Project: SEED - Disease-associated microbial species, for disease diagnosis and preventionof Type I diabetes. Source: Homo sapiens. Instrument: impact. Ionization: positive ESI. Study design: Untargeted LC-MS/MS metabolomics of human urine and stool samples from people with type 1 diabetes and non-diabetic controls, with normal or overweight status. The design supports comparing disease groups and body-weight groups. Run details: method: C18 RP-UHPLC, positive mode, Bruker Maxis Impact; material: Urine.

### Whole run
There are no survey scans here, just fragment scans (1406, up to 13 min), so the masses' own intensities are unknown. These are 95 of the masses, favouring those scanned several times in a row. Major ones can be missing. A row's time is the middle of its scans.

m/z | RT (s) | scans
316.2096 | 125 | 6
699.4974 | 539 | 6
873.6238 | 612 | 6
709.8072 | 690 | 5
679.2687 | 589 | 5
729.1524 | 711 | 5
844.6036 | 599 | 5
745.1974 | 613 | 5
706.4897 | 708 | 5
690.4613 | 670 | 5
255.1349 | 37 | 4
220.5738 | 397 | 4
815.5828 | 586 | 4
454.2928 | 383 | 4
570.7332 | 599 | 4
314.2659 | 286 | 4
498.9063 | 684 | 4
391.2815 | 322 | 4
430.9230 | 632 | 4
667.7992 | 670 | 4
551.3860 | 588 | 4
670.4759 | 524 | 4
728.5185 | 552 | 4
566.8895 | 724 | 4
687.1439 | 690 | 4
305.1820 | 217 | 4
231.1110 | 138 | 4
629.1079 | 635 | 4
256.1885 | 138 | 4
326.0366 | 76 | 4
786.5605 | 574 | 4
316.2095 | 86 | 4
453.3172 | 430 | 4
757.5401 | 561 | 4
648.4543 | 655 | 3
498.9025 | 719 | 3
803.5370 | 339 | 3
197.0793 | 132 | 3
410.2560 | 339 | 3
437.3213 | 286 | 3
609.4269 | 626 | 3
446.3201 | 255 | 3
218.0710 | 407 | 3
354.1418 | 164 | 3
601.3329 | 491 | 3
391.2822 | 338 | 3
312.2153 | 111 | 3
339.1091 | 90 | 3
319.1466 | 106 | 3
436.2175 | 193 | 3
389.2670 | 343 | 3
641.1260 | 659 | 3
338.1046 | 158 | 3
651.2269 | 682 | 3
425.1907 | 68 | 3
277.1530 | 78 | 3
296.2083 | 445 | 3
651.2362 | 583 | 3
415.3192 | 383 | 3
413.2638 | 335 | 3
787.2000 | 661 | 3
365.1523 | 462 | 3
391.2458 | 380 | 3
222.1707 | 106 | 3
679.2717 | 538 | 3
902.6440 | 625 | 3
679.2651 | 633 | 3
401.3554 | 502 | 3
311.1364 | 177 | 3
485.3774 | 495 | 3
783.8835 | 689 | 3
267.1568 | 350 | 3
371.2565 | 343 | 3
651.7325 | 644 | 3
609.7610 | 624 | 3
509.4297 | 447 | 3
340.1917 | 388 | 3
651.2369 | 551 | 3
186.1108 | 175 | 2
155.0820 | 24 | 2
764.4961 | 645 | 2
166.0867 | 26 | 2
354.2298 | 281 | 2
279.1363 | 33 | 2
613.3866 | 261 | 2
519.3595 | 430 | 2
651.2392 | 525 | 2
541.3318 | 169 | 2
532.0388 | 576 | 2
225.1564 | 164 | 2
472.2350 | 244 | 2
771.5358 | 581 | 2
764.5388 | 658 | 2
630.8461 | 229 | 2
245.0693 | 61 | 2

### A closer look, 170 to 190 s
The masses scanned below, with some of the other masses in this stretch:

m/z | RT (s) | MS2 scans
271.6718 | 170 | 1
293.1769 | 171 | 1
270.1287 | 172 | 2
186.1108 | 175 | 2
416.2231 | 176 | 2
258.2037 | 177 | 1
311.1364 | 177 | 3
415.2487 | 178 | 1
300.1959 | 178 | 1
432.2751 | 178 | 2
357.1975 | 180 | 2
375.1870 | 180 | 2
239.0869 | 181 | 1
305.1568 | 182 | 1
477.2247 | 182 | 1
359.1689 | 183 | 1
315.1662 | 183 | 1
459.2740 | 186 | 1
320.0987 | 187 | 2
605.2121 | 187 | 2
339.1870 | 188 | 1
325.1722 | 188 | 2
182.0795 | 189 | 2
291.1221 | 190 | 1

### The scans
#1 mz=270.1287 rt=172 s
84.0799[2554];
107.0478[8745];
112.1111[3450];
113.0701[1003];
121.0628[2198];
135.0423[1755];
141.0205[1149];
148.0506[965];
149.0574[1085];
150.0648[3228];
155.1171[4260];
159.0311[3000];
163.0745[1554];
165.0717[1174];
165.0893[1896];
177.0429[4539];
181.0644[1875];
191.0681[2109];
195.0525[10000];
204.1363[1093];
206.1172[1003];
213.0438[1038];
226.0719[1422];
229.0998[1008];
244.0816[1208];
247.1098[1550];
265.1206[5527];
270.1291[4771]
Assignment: Ion formula probably C13H20NO5+. A better scan would help confirm this. Estimated probability 0.70.
Peak formulas, by exact mass:
  84.0799 C5H10N+
  107.0478 C7H7O+
  112.1111 C7H14N+
  121.0628 C8H9O+
  135.0423 C8H7O2+
  149.0574 C9H9O2+
  163.0745 C10H11O2+
  165.0893 C10H13O2+
  181.0644 C13H9O+
  191.0681 C11H11O3+
  206.1172 C12H16NO2+
  226.0719 C10H12NO5+

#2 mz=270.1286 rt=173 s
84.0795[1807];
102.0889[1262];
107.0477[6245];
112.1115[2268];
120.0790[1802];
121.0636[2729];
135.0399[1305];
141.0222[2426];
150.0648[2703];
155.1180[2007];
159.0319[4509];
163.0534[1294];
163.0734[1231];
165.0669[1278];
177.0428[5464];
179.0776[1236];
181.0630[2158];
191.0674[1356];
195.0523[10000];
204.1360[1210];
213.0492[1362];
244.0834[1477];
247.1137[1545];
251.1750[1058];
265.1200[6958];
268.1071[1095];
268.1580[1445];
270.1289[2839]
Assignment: Ion formula probably C13H20NO5+. A better scan would help confirm this.

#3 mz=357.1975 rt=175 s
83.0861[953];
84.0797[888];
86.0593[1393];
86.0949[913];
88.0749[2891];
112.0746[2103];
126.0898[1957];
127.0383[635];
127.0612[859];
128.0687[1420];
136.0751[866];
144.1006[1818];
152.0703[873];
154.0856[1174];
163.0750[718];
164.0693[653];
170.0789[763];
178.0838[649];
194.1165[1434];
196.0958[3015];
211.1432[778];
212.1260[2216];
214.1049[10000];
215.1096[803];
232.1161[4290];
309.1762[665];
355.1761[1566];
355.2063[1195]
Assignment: Fragments with one fitting formula: 88.0749 C4H10NO+, 86.0949 C5H12N+, 86.0593 C4H8NO+, 84.0797 C5H10N+, 83.0861 C6H11+.

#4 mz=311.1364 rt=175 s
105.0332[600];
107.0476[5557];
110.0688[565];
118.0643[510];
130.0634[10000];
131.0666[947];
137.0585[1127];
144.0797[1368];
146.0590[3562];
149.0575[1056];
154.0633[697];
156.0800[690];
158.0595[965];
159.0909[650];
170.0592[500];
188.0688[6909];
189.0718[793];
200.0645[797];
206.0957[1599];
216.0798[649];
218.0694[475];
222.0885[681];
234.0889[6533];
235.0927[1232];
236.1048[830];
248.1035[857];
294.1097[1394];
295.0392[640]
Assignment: Tentatively O=C(O)C(Cc1c[nH]c2ccccc12)NCc1ccc(O)cc1 or a related isomer (C18H18N2O3, [M+H]+). Estimated probability 0.51.
Peak formulas, by exact mass:
  105.0332 C7H5O+
  107.0476 C7H7O+
  118.0643 C8H8N+
  130.0634 C9H8N+
  137.0585 C8H9O2+
  144.0797 C10H10N+
  146.0590 C9H8NO+
  149.0575 C9H9O2+
  154.0633 C11H8N+
  156.0800 C11H10N+
  158.0595 C10H8NO+
  159.0909 C10H11N2+
  170.0592 C11H8NO+
  188.0688 C11H10NO2+
  206.0957 C15H12N+
  216.0798 C16H10N+
  222.0885 C15H12NO+
  234.0889 C16H12NO+
  236.1048 C16H14NO+
  248.1035 C17H14NO+
  294.1097 C18H16NO3+
Chance of each structure for C18H18N2O3 [M+H]+:
  0.28 O=C(O)C(Cc1c[nH]c2ccccc12)NCc1ccc(O)cc1
  0.04 O=C(O)C(Cc1c[nH]c2ccccc12)NCc1ccccc1O
  0.68 none of these

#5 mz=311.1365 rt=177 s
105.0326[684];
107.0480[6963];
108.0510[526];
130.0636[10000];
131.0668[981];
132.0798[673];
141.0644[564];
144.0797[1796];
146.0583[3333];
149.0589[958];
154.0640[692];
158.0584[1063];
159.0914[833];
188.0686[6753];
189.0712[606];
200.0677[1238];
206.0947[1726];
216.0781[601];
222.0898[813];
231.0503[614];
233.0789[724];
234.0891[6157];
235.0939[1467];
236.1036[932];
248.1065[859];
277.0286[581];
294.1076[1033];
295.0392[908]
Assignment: Tentatively O=C(O)C(Cc1c[nH]c2ccccc12)NCc1ccc(O)cc1 or a related isomer (C18H18N2O3, [M+H]+). Estimated probability 0.51.
Peak formulas, by exact mass:
  105.0326 C7H5O+
  107.0480 C7H7O+
  130.0636 C9H8N+
  132.0798 C9H10N+
  141.0644 C6H9N2O2+
  144.0797 C10H10N+
  146.0583 C9H8NO+
  149.0589 C9H9O2+
  154.0640 C11H8N+
  158.0584 C10H8NO+
  159.0914 C10H11N2+
  188.0686 C11H10NO2+
  200.0677 C12H10NO2+
  206.0947 C15H12N+
  216.0781 C16H10N+
  222.0898 C15H12NO+
  234.0891 C16H12NO+
  236.1036 C16H14NO+
  248.1065 C17H14NO+
Chance of each structure for C18H18N2O3 [M+H]+:
  0.28 O=C(O)C(Cc1c[nH]c2ccccc12)NCc1ccc(O)cc1
  0.04 O=C(O)C(Cc1c[nH]c2ccccc12)NCc1ccccc1O
  0.68 none of these

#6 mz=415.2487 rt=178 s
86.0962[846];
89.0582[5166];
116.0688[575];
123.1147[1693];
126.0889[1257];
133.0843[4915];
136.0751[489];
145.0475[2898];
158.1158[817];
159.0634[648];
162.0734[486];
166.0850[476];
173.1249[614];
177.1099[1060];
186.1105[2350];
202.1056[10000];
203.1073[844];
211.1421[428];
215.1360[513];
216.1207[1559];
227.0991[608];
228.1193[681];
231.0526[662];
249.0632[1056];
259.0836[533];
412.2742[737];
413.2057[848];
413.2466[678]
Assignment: Composition C18H39O10+; not identified further. Some main peaks are unassigned, so the spectrum may be mixed.

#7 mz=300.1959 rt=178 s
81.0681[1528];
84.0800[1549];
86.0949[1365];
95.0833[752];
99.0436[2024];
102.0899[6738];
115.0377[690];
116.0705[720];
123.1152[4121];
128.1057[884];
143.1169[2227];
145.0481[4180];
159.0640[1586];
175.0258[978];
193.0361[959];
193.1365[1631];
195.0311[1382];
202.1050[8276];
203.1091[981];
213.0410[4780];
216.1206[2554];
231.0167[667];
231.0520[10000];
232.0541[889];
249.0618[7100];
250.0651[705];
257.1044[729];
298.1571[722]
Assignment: Fragments with one fitting formula: 116.0705 C5H10NO2+, 86.0949 C5H12N+, 84.0800 C5H10N+. Commonly read as 84.0800 (lysine or pipecolate immonium), though other structures fit.

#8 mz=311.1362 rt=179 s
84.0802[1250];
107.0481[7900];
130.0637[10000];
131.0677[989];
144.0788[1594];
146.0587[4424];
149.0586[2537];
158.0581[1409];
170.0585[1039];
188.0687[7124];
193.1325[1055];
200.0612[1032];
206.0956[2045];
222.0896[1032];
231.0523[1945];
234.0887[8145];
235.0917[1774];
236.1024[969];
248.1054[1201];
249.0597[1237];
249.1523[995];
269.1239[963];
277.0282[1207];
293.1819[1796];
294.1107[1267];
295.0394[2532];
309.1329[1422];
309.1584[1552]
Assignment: Tentatively O=C(O)C(Cc1c[nH]c2ccccc12)NCc1ccc(O)cc1 or a related isomer (C18H18N2O3, [M+H]+). Estimated probability 0.51.
Peak formulas, by exact mass:
  84.0802 C5H10N+
  107.0481 C7H7O+
  130.0637 C9H8N+
  144.0788 C10H10N+
  146.0587 C9H8NO+
  149.0586 C9H9O2+
  158.0581 C10H8NO+
  170.0585 C11H8NO+
  188.0687 C11H10NO2+
  206.0956 C15H12N+
  222.0896 C15H12NO+
  234.0887 C16H12NO+
  248.1054 C17H14NO+
  294.1107 C18H16NO3+
Chance of each structure for C18H18N2O3 [M+H]+:
  0.28 O=C(O)C(Cc1c[nH]c2ccccc12)NCc1ccc(O)cc1
  0.04 O=C(O)C(Cc1c[nH]c2ccccc12)NCc1ccccc1O
  0.68 none of these

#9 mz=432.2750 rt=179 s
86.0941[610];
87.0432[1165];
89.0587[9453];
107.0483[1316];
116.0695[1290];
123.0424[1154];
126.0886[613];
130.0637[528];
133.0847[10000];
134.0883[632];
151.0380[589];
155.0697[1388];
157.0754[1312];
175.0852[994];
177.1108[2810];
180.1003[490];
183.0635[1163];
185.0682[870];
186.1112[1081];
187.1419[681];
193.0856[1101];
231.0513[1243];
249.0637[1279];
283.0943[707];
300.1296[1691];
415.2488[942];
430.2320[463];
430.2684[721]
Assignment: Likely Nonaethylene glycol, OCCOCCOCCOCCOCCOCCOCCOCCOCCO (C18H38O10, [M+NH4]+). Estimated probability 0.81. Class: Organooxygen compounds. A better scan would help confirm this.
Peak formulas, by exact mass:
  87.0432 C4H7O2+
  89.0587 C4H9O2+
  107.0483 C7H7O+
  123.0424 C7H7O2+
  133.0847 C6H13O3+
  151.0380 C8H7O3+
  155.0697 C8H11O3+
  177.1108 C8H17O4+
  180.1003 C10H14NO2+
  183.0635 C9H11O4+
  186.1112 C9H16NO3+
  193.0856 C11H13O3+
  415.2488 C18H39O10+
Chance of each structure for C18H38O10 [M+NH4]+:
  0.81 Nonaethylene glycol, OCCOCCOCCOCCOCCOCCOCCOCCOCCO
  0.19 none of these

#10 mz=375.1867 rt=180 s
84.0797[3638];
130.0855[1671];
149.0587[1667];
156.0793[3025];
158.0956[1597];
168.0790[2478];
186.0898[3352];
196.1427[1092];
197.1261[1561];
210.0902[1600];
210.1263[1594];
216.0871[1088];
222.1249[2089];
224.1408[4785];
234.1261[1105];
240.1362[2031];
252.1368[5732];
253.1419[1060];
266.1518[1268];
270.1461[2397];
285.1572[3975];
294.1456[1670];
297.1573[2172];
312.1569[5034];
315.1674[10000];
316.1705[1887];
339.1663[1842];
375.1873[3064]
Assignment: C20H27N2O5+; most likely C20H26N2O5 as [M+H]+. No structure assigned. Estimated probability 0.86.
Peak formulas, by exact mass:
  84.0797 C5H10N+
  130.0855 C6H12NO2+
  149.0587 C9H9O2+
  156.0793 C11H10N+
  158.0956 C11H12N+
  168.0790 C12H10N+
  186.0898 C12H12NO+
  197.1261 C10H17N2O2+
  210.0902 C14H12NO+
  210.1263 C15H16N+
  216.0871 C9H14NO5+
  224.1408 C16H18N+
  234.1261 C17H16N+
  240.1362 C16H18NO+
  252.1368 C17H18NO+
  266.1518 C18H20NO+
  270.1461 C17H20NO2+
  285.1572 C17H21N2O2+
  297.1573 C18H21N2O2+
  312.1569 C19H22NO3+
  315.1674 C18H23N2O3+
  339.1663 C20H23N2O3+
  375.1873 precursor

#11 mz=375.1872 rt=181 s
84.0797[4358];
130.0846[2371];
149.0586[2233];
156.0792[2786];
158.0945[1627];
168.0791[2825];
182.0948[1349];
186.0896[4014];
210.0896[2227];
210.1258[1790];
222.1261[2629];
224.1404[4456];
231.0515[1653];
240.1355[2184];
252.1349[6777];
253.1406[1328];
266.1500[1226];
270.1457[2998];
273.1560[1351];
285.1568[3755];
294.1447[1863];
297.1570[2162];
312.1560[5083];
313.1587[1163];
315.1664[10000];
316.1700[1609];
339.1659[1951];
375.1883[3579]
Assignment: C20H27N2O5+; most likely C20H26N2O5 as [M+H]+. No structure assigned. Estimated probability 0.86.
Peak formulas, by exact mass:
  84.0797 C5H10N+
  130.0846 C6H12NO2+
  149.0586 C9H9O2+
  156.0792 C11H10N+
  158.0945 C11H12N+
  168.0791 C12H10N+
  182.0948 C13H12N+
  186.0896 C12H12NO+
  210.0896 C14H12NO+
  210.1258 C15H16N+
  222.1261 C16H16N+
  285.1568 C17H21N2O2+
  297.1570 C18H21N2O2+
  312.1560 C19H22NO3+
  315.1664 C18H23N2O3+
  339.1659 C20H23N2O3+
  375.1883 precursor

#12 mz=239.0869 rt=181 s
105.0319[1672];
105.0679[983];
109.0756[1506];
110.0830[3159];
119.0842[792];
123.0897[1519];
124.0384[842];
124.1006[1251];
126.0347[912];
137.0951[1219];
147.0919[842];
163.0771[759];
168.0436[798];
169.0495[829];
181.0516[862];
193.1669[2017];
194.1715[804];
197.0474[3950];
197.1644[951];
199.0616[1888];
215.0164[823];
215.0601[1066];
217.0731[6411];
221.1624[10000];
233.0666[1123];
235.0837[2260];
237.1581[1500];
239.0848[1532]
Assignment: Ion formula probably C8H19N2O2S2+. A better scan would help confirm this. Some main peaks are unassigned, so the spectrum may be mixed.

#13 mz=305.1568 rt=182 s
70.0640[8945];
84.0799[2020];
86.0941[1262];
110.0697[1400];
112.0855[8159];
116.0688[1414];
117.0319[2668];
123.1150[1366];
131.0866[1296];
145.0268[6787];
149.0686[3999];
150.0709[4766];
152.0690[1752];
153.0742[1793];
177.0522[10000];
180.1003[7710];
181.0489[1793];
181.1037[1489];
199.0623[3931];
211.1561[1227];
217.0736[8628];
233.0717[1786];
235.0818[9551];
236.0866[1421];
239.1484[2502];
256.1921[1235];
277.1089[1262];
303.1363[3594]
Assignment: Ion formula probably C15H21N4O3+. A better scan would help confirm this. Estimated probability 0.66.
Peak formulas, by exact mass:
  70.0640 C4H8N+
  84.0799 C5H10N+
  110.0697 C5H8N3+
  112.0855 C5H10N3+
  123.1150 C9H15+
  131.0866 C10H11+
  149.0686 C8H9N2O+
  152.0690 C8H10NO2+
  180.1003 C10H14NO2+
  235.0818 C10H11N4O3+
  239.1484 C11H19N4O2+

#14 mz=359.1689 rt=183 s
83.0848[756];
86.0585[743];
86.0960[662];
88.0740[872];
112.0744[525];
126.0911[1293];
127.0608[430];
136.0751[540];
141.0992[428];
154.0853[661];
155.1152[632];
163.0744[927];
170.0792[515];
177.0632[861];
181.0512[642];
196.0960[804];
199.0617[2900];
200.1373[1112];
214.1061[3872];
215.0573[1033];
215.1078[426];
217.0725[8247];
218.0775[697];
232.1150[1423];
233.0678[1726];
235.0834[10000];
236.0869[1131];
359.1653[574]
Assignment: Ranked ion formulas (unconfirmed): C18H23N4O4+ 0.26. Fragments with one fitting formula: 88.0740 C4H10NO+, 86.0960 C5H12N+, 86.0585 C4H8NO+, 83.0848 C6H11+.

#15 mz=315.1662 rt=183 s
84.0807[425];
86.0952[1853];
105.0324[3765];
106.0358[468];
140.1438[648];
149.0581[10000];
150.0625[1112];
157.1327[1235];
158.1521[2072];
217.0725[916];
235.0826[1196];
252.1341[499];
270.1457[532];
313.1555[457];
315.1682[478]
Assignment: Fragments with one fitting formula: 140.1438 C9H18N+, 86.0952 C5H12N+. Commonly read as 86.0952 (leucine or isoleucine immonium), though other structures fit.

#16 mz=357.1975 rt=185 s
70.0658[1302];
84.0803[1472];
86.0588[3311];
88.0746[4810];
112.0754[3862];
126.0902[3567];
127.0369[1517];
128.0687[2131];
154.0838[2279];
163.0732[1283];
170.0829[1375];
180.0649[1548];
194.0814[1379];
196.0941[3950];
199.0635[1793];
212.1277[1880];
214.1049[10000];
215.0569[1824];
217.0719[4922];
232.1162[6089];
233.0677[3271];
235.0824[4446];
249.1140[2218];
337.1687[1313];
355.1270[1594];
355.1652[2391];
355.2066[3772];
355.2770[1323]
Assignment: Fragments with one fitting formula: 88.0746 C4H10NO+, 86.0588 C4H8NO+, 84.0803 C5H10N+, 70.0658 C4H8N+.

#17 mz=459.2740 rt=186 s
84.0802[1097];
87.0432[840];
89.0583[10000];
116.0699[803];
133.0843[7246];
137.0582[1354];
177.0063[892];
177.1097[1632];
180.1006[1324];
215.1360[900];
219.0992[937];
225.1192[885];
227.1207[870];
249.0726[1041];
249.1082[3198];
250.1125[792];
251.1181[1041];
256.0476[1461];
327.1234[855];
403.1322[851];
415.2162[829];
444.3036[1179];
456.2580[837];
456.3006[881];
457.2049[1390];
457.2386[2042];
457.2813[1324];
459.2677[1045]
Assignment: Fragments with one fitting formula: 116.0699 C5H10NO2+, 89.0583 C4H9O2+, 87.0432 C4H7O2+, 84.0802 C5H10N+. Commonly read as 89.0583 (polyethylene glycol unit), though other structures fit.

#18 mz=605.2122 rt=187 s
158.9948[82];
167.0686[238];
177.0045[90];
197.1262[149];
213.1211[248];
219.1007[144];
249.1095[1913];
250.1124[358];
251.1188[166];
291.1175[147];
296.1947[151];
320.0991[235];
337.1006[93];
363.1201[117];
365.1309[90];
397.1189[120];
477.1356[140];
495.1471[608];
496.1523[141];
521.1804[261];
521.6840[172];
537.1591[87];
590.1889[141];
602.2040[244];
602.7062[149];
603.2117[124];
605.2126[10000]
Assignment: Tentatively COc1cc(C2c3c(cc(OC)c(OC)c3O)CC(CO)C2COC2OC(CO)C(O)C(O)C2O)cc(OC)c1O or a related isomer (C28H38O13, [M+Na]+). Estimated probability 0.52.
Peak formulas, by exact mass:
  177.0045 C5H5O7+
  363.1201 C20H20NaO5+
  605.2126 precursor

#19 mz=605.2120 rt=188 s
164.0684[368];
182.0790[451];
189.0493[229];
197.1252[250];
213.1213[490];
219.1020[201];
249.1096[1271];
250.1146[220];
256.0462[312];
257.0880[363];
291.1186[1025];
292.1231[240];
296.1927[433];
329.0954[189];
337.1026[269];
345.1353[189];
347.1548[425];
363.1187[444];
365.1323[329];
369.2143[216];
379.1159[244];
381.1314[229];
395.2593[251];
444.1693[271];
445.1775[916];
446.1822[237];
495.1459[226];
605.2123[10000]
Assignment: Tentatively Lyoniresinol 9'-glucoside, COc1cc(C2c3c(cc(OC)c(O)c3OC)CC(CO)C2COC2OC(CO)C(O)C(O)C2O)cc(OC)c1O or a related isomer (C28H38O13, [M+Na]+). Estimated probability 0.56.
Peak formulas, by exact mass:
  189.0493 C9H10NaO3+
  219.1020 C13H15O3+
  257.0880 C8H17O9+
  337.1026 C18H18NaO5+
  347.1548 C12H27O11+
  363.1187 C20H20NaO5+
  365.1323 C20H22NaO5+
  445.1775 C22H30NaO8+
  605.2123 precursor

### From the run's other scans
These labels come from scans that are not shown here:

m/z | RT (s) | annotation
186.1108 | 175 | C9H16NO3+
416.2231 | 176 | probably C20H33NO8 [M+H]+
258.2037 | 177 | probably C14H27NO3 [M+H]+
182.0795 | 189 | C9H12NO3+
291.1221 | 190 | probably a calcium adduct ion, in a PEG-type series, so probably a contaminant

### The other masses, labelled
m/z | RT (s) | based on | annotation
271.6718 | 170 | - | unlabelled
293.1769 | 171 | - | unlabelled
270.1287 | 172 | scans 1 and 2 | tentatively C13H20NO5+
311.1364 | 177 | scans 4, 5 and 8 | tentatively O=C(O)C(Cc1c[nH]c2ccccc12)NCc1ccc(O)cc1 or an isomer, C18H18N2O3 [M+H]+
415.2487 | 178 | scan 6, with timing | probably [M+H]+ of the molecule that gives 432.2751 (likely Nonaethylene glycol), usually a lab contaminant
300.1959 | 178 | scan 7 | unlabelled
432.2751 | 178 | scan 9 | likely Nonaethylene glycol, C18H38O10 [M+NH4]+, usually a lab contaminant
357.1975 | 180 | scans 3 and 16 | unlabelled
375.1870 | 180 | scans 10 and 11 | probably C20H26N2O5 [M+H]+
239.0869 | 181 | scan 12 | tentatively C8H19N2O2S2+ (the spectrum may be mixed)
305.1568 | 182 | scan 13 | tentatively C15H21N4O3+
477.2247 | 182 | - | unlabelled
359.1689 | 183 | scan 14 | unlabelled
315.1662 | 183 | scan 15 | unlabelled
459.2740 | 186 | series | probably a PEG-type polymer or detergent, one of a series with steps of C2H4O
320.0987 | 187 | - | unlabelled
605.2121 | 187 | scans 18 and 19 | tentatively COc1cc(C2c3c(cc(OC)c(OC)c3O)CC(CO)C2COC2OC(CO)C(O)C(O)C2O)cc(OC)c1O or an isomer, C28H38O13 [M+Na]+
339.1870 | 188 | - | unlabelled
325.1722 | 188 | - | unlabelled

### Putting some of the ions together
- At 178 s, 2 masses probably come from one molecule, likely Nonaethylene glycol (C18H38O10), usually a lab contaminant: 432.2751 [M+NH4]+ and 415.2487 [M+H]+.